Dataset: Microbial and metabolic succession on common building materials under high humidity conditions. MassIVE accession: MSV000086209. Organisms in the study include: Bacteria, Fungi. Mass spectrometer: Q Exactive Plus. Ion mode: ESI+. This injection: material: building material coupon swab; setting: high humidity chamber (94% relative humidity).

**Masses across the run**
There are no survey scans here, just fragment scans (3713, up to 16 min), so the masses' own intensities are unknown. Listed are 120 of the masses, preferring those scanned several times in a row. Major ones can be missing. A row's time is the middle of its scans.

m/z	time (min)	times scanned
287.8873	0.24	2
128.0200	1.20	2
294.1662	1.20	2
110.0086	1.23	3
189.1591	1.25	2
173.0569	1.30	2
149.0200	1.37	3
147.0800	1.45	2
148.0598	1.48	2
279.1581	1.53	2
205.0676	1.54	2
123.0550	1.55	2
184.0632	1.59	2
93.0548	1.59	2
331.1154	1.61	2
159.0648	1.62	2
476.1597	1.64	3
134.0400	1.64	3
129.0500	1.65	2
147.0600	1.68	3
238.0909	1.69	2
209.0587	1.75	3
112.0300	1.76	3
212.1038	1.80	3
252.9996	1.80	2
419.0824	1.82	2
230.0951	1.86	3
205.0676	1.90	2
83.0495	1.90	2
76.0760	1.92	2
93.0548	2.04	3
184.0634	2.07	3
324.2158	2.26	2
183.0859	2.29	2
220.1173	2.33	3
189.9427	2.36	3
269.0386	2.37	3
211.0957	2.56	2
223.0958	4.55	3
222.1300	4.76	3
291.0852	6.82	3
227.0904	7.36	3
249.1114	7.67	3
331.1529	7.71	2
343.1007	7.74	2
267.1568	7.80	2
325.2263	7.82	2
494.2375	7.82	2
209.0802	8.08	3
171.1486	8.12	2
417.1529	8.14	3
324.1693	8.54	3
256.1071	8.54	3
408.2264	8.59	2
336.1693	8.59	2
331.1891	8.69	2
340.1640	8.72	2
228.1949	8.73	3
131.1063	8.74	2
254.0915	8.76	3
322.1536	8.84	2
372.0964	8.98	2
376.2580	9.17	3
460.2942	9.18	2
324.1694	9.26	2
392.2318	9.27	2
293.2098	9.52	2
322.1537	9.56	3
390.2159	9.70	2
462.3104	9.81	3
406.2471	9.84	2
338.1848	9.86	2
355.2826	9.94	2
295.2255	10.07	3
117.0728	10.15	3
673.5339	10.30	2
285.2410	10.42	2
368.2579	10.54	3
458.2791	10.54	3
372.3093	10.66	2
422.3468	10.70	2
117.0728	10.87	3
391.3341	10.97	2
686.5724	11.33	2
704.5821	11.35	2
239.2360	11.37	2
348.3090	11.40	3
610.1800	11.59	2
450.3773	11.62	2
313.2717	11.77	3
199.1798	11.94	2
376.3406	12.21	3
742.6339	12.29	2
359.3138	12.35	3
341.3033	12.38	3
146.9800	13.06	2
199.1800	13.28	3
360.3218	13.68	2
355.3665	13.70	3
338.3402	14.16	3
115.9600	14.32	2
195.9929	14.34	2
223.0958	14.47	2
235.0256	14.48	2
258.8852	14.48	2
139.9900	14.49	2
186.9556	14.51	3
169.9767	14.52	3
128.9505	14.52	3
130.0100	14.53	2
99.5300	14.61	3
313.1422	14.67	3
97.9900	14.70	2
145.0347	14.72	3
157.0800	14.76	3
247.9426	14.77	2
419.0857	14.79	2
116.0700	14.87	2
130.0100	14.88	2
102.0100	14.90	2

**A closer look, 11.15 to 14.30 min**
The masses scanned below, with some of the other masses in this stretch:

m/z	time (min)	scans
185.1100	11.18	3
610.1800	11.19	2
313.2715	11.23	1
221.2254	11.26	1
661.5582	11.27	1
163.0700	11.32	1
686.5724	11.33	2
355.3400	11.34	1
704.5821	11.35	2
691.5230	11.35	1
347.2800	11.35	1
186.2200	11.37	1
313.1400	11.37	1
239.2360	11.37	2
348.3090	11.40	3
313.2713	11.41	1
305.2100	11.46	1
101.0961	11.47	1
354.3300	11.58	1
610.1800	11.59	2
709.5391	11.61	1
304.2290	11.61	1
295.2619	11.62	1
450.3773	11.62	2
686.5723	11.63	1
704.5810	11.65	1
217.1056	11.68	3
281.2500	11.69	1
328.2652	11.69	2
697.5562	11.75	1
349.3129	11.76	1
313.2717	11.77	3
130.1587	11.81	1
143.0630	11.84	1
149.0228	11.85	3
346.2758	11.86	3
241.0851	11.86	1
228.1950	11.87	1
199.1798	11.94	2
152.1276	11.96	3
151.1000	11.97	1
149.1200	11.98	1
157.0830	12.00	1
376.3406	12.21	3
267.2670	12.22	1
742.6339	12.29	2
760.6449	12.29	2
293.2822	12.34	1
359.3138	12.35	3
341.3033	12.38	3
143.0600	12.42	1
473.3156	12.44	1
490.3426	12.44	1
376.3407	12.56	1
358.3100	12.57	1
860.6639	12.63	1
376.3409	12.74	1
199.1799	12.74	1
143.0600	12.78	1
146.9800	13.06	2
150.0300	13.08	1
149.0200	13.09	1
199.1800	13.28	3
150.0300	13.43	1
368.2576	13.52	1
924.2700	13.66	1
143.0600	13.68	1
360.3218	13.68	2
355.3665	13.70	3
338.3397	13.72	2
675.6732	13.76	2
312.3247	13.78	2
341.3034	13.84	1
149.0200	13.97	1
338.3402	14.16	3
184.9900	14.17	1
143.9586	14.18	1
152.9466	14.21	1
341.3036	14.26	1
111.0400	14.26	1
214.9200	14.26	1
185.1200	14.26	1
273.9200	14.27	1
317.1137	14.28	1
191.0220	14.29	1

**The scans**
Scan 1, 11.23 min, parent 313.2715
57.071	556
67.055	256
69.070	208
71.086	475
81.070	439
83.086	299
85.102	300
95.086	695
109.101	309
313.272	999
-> The ion is C19H37O3+. (p = 1.00). Class: Glycerolipids.
Peak assignments:
- 57.071 C4H9+
- 67.055 C5H7+
- 69.070 C5H9+
- 71.086 C5H11+
- 81.070 C6H9+
- 83.086 C6H11+
- 85.102 C6H13+
- 95.086 C7H11+
- 109.101 C8H13+
- 313.272 C19H37O3+ precursor

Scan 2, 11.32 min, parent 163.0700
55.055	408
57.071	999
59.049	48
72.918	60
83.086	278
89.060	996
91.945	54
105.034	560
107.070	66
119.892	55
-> Low-mass fragments fit 107.070 C4H11O3+, 89.060 C4H9O2+. No formula scored well. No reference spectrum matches.

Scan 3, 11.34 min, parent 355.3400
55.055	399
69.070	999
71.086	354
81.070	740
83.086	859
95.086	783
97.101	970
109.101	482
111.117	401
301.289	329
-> Low-mass fragments fit 111.117 C8H15+, 109.101 C8H13+, 97.101 C7H13+, 95.086 C7H11+, 83.086 C6H11+, 81.070 C6H9+, 71.086 C5H11+, 69.070 C5H9+, 55.055 C4H7+. No formula scored well. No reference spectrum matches.

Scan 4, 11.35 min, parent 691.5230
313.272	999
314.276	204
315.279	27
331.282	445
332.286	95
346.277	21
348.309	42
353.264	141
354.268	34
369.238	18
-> Ion formula probably C38H76O8P+. A better scan would help confirm this. (p = 0.68).
Peak assignments:
- 313.272 C19H37O3+
- 331.282 C19H39O4+
Chance of each structure for C38H75O8P [M+H]+:
- CCCCCCCCCCCCCCCC(=O)OCC(COP(=O)(O)OCCC)OC(=O)CCCCCCCCCCCCCCC (0.13)
- CCCCCCCCCCCCCCCCCC(=O)OC(COC(=O)CCCCCCCCCCCCCCC)COP(=O)(O)OC (0.03)
- something else (0.84)

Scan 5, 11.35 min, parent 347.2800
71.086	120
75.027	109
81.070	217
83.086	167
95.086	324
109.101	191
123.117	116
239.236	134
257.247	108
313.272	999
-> Low-mass fragments fit 123.117 C9H15+, 109.101 C8H13+, 95.086 C7H11+, 83.086 C6H11+, 81.070 C6H9+, 71.086 C5H11+. Formula candidates: C19H39O5+, score 0.39. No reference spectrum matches.

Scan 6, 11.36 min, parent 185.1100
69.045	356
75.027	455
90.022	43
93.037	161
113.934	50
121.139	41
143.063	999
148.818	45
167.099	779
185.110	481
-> Mass differences fit H2O to 167.099, C3H6 to 143.063. Low-mass fragments fit 69.045 C3H5N2+. No formula scored well. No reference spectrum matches.

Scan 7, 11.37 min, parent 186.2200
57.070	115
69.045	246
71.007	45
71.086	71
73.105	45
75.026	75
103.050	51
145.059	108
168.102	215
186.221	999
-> Ion formula probably C12H28N+. A better scan would help confirm this.

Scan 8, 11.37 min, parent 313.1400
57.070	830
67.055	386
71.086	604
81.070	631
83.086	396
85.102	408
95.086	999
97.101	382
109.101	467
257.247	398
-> Low-mass fragments fit 109.101 C8H13+, 97.101 C7H13+, 95.086 C7H11+, 85.102 C6H13+, 83.086 C6H11+, 81.070 C6H9+, 71.086 C5H11+, 67.055 C5H7+, 57.070 C4H9+. Formula candidates: C12H26O7P+, score 0.24. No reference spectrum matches.

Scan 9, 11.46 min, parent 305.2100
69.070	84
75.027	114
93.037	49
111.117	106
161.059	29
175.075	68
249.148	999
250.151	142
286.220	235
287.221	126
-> Tentatively Flavoglaucin, CCCCCCCc1c(O)cc(CC=C(C)C)c(O)c1C=O (C19H28O3, [M+H]+). (p = 0.52).
Peak assignments:
- 69.070 C5H9+
- 111.117 C8H15+
- 175.075 C11H11O2+
- 249.148 C15H21O3+ (loss of C4H8)
Chance of each structure for C19H28O3 [M+H]+:
- Flavoglaucin, CCCCCCCc1c(O)cc(CC=C(C)C)c(O)c1C=O (0.52)
- something else (0.48)

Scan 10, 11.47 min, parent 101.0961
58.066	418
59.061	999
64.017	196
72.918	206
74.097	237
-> Ion formula probably C6H13O+. A better scan would help confirm this. Some main peaks are unassigned, so the spectrum may be mixed.

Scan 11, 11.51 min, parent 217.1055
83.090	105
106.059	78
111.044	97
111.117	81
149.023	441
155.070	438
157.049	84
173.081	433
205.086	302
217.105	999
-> Ion formula probably C9H14N4NaO+.

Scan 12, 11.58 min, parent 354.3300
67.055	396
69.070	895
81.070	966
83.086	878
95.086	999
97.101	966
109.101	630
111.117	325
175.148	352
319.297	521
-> Low-mass fragments fit 111.117 C8H15+, 109.101 C8H13+, 97.101 C7H13+, 95.086 C7H11+, 83.086 C6H11+, 81.070 C6H9+, 69.070 C5H9+, 67.055 C5H7+. No formula scored well. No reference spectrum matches.

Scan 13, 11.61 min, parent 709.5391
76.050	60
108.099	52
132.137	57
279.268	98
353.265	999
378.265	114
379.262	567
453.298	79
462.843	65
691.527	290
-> Mass differences fit H2O to 691.527. Low-mass fragments fit 132.137 C7H18NO+. No formula scored well. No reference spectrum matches.

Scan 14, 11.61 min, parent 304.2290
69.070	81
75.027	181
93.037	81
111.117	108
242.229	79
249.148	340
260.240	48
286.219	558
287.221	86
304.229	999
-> Mass differences fit H2O to 286.219. Low-mass fragments fit 111.117 C8H15+, 69.070 C5H9+. No formula scored well. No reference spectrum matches.

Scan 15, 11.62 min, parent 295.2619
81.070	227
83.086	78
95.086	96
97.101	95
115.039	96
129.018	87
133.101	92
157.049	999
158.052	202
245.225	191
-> The ion is C19H35O2+. Another ion of the same compound would help confirm this. Some main peaks are unassigned, so the spectrum may be mixed.

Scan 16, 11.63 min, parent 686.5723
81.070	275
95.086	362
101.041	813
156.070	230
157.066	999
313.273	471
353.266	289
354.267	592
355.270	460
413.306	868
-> Low-mass fragments fit 95.086 C7H11+, 81.070 C6H9+. No formula scored well. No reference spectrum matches.

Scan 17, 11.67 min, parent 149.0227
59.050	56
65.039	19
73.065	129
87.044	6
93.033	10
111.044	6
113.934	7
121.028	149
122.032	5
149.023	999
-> The ion is C8H5O3+.

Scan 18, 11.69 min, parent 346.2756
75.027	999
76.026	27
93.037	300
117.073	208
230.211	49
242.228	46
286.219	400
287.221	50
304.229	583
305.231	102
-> Mass differences fit C3H6 to 304.229. Formula candidates: C19H40NO2S+, score 0.12. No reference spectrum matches.

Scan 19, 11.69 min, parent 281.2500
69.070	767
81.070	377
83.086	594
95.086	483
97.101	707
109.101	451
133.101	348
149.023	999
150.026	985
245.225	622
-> Low-mass fragments fit 81.070 C6H9+, 69.070 C5H9+. No formula scored well. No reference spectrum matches.

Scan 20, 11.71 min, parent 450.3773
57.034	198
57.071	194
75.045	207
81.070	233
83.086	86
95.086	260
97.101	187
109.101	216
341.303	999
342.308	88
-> [M+NH4]+ of C24H48O6; a weak lead is 3-(2,3-Dihydroxypropoxy)-2-hydroxypropyl stearate, CCCCCCCCCCCCCCCCCC(=O)OCC(O)COCC(O)CO or something close to it. (p = 0.52). Class: Glycerolipids.
Peak assignments:
- 57.034 C3H5O+
- 57.071 C4H9+
- 75.045 C3H7O2+
- 81.070 C6H9+
- 83.086 C6H11+
- 95.086 C7H11+
- 97.101 C7H13+
- 109.101 C8H13+
- 341.303 C21H41O3+
Chance of each structure for C24H48O6 [M+NH4]+:
- 3-(2,3-Dihydroxypropoxy)-2-hydroxypropyl stearate, CCCCCCCCCCCCCCCCCC(=O)OCC(O)COCC(O)CO (0.27)
- CCCCCCCCCCCCCCCCCC(=O)OC(CO)COCC(O)CO (0.08)
- CC(C)CCCCCCCCCCCCCCC(=O)OCC(O)COCC(O)CO (0.04)
- something else (0.61)

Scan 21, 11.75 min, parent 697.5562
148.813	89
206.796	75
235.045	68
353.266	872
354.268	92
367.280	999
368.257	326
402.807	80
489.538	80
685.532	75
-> Ion formula probably C36H77N2O10+. Another ion of the same compound would help confirm this. (p = 0.52).
Peak assignments:
- 235.045 C8H11O8+
- 353.266 C16H37N2O6+
- 367.280 C17H39N2O6+
- 368.257 C24H34NO2+
- 489.538 C35H69+

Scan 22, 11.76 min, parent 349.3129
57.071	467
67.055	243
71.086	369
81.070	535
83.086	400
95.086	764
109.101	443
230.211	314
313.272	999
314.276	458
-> Ion formula probably C19H42NO4+. What was isolated is the M+1 isotope of that ion. (p = 0.58)

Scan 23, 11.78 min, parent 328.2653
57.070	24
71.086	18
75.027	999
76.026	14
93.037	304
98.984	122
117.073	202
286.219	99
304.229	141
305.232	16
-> Formula candidates: C19H38NOS+, score 0.44. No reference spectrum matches.

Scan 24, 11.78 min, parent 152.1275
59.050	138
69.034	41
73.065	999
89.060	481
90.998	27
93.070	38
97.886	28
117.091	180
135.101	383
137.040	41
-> [M+NH4]+ of C6H14O3, probably 2-(2-Ethoxyethoxy)ethanol, CCOCCOCCO. (p = 0.81). Class: Organooxygen compounds.
Peak assignments:
- 59.050 C3H7O+
- 69.034 C4H5O+
- 73.065 C4H9O+
- 89.060 C4H9O2+
- 117.091 C6H13O2+ (loss of H2O + NH3)
- 135.101 C6H15O3+ (loss of NH3)
Chance of each structure for C6H14O3 [M+NH4]+:
- 2-(2-Ethoxyethoxy)ethanol, CCOCCOCCO (0.81)
- something else (0.19)

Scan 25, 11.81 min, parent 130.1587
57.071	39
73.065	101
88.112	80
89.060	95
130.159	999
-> The ion is C8H20N+.

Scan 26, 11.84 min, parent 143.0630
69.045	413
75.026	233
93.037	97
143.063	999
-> Ion formula probably C6H11N2S+. A better scan would help confirm this. (p = 0.79).
Peak assignments:
- 69.045 C3H5N2+ (loss of C3H6S)
- 75.026 C3H7S+ (loss of C3H4N2)
- 143.063 C6H11N2S+ precursor
Chance of each structure for C6H10N2S [M+H]+:
- 3-imidazol-1-ylpropane-1-thiol, SCCCn1ccnc1 (0.35)
- something else (0.65)

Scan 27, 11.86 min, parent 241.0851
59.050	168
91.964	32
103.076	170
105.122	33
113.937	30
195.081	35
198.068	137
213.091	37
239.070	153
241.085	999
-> The ion is C15H13O3+.

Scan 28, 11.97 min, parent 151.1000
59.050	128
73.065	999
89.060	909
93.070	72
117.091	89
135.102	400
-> Low-mass fragments fit 93.070 C7H9+. No formula scored well. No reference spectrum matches.

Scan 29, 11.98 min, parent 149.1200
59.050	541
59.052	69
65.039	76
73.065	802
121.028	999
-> No formula scored well. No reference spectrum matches.

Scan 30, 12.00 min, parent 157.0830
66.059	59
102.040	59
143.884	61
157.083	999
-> The ion is C6H14NaO3+. Another ion of the same compound would help confirm this.

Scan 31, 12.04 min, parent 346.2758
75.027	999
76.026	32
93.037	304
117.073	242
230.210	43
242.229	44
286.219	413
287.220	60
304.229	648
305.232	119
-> Mass differences fit C3H6 to 304.229. Formula candidates: C19H40NO2S+, score 0.30. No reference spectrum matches.

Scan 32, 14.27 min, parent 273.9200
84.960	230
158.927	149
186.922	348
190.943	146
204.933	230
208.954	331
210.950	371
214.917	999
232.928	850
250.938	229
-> Reads as inorganic or metal-containing ion. (p = 0.80)

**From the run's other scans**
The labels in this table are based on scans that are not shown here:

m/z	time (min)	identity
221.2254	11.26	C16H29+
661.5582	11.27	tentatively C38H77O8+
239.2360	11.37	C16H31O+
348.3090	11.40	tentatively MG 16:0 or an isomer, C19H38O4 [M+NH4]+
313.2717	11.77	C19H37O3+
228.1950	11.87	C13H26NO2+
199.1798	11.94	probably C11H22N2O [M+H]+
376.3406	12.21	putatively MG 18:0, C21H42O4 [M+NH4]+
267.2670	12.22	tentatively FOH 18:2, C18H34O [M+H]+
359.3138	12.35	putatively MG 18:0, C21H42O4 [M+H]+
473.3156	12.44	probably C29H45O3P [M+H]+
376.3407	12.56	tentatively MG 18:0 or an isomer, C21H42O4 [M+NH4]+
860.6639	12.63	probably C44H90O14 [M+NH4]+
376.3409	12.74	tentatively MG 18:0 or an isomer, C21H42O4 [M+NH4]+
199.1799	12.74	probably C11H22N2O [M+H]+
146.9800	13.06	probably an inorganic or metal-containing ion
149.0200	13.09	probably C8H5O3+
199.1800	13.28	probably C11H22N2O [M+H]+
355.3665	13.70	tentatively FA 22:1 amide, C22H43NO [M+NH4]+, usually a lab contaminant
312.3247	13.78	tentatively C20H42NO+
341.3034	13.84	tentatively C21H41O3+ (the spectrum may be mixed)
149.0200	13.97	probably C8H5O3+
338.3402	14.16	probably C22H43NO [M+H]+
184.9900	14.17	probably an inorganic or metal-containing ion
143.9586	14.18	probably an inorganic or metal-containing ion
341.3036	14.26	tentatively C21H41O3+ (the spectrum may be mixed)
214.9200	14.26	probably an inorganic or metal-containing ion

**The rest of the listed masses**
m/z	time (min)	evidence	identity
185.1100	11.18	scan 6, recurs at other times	unknown (perhaps background, or a peak's tail)
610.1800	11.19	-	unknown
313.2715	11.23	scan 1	C19H37O3+
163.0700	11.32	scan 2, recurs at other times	unknown (perhaps background, or a peak's tail)
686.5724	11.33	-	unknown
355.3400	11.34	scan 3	unknown
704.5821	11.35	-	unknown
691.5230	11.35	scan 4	tentatively C38H76O8P+
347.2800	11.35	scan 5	unknown
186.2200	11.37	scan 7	tentatively C12H28N+
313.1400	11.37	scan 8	unknown
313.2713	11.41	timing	probably [M+H-H2O]+ of the molecule that gives 348.3090 (tentatively MG 16:0 or an isomer)
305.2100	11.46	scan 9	tentatively Flavoglaucin, C19H28O3 [M+H]+
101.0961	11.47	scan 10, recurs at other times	tentatively C6H13O+ (the spectrum may be mixed) (perhaps background, or a peak's tail)
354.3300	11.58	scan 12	unknown
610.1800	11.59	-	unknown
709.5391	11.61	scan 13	unknown
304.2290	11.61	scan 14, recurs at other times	unknown (perhaps background, or a peak's tail)
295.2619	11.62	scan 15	probably C19H35O2+ (the spectrum may be mixed)
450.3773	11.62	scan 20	tentatively 3-(2,3-Dihydroxypropoxy)-2-hydroxypropyl stearate or an isomer, C24H48O6 [M+NH4]+, usually a lab contaminant
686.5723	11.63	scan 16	unknown
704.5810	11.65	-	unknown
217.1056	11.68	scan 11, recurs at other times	tentatively C9H14N4NaO+ (perhaps background, or a peak's tail)
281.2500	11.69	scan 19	unknown
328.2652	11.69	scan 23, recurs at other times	unknown (perhaps background, or a peak's tail)
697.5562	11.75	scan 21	tentatively C36H77N2O10+
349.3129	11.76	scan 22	perhaps an isotope peak of C19H42NO4+
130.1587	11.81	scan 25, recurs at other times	probably C8H20N+ (perhaps background, or a peak's tail)
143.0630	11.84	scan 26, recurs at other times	tentatively C6H11N2S+ (perhaps background, or a peak's tail)
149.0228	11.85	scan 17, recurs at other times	probably C8H5O3+ (perhaps background, or a peak's tail)
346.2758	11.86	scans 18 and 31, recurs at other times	unknown (perhaps background, or a peak's tail)
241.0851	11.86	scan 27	probably C15H13O3+
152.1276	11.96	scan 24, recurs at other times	likely 2-(2-Ethoxyethoxy)ethanol, C6H14O3 [M+NH4]+, usually a lab contaminant (perhaps background, or a peak's tail)
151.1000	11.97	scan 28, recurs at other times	unknown (perhaps background, or a peak's tail)
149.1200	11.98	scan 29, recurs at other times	unknown (perhaps background, or a peak's tail)
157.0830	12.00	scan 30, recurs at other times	probably C6H14NaO3+ (perhaps background, or a peak's tail)
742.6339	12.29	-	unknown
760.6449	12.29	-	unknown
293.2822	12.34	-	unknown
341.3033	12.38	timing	probably [M+H-H2O]+ of the molecule that gives 359.3138 (putatively MG 18:0)
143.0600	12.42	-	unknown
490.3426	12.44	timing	probably [M+NH4]+ of the molecule that gives 473.3156 (C29H45O3P)
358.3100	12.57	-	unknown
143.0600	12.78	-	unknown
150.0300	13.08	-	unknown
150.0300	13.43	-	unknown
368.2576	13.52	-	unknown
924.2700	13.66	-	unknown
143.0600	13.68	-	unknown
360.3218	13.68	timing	probably [M+Na]+ of the molecule that gives 355.3665 (tentatively FA 22:1 amide), usually a lab contaminant
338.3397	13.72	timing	probably [M+H]+ of the molecule that gives 355.3665 (tentatively FA 22:1 amide), usually a lab contaminant
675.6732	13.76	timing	probably [2M+H]+ of the molecule that gives 355.3665 (tentatively FA 22:1 amide), usually a lab contaminant
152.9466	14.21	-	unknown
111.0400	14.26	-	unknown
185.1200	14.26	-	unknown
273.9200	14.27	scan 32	probably an inorganic or metal-containing ion
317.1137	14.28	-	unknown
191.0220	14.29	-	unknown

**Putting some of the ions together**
- At 11.40 min, 2 masses probably come from one molecule, tentatively MG 16:0 or an isomer (C19H38O4): 348.3090 [M+NH4]+ and 313.2713 [M+H-H2O]+.
- At 12.35 min, 2 masses probably come from one molecule, putatively MG 18:0 (C21H42O4): 359.3138 [M+H]+ and 341.3033 [M+H-H2O]+.
- At 12.44 min, 2 masses probably come from one molecule, C29H45O3P: 473.3156 [M+H]+ and 490.3426 [M+NH4]+.
- At 13.70 min, 4 masses probably come from one molecule, tentatively FA 22:1 amide (C22H43NO), usually a lab contaminant: 355.3665 [M+NH4]+, 338.3397 [M+H]+, 360.3218 [M+Na]+ and 675.6732 [2M+H]+.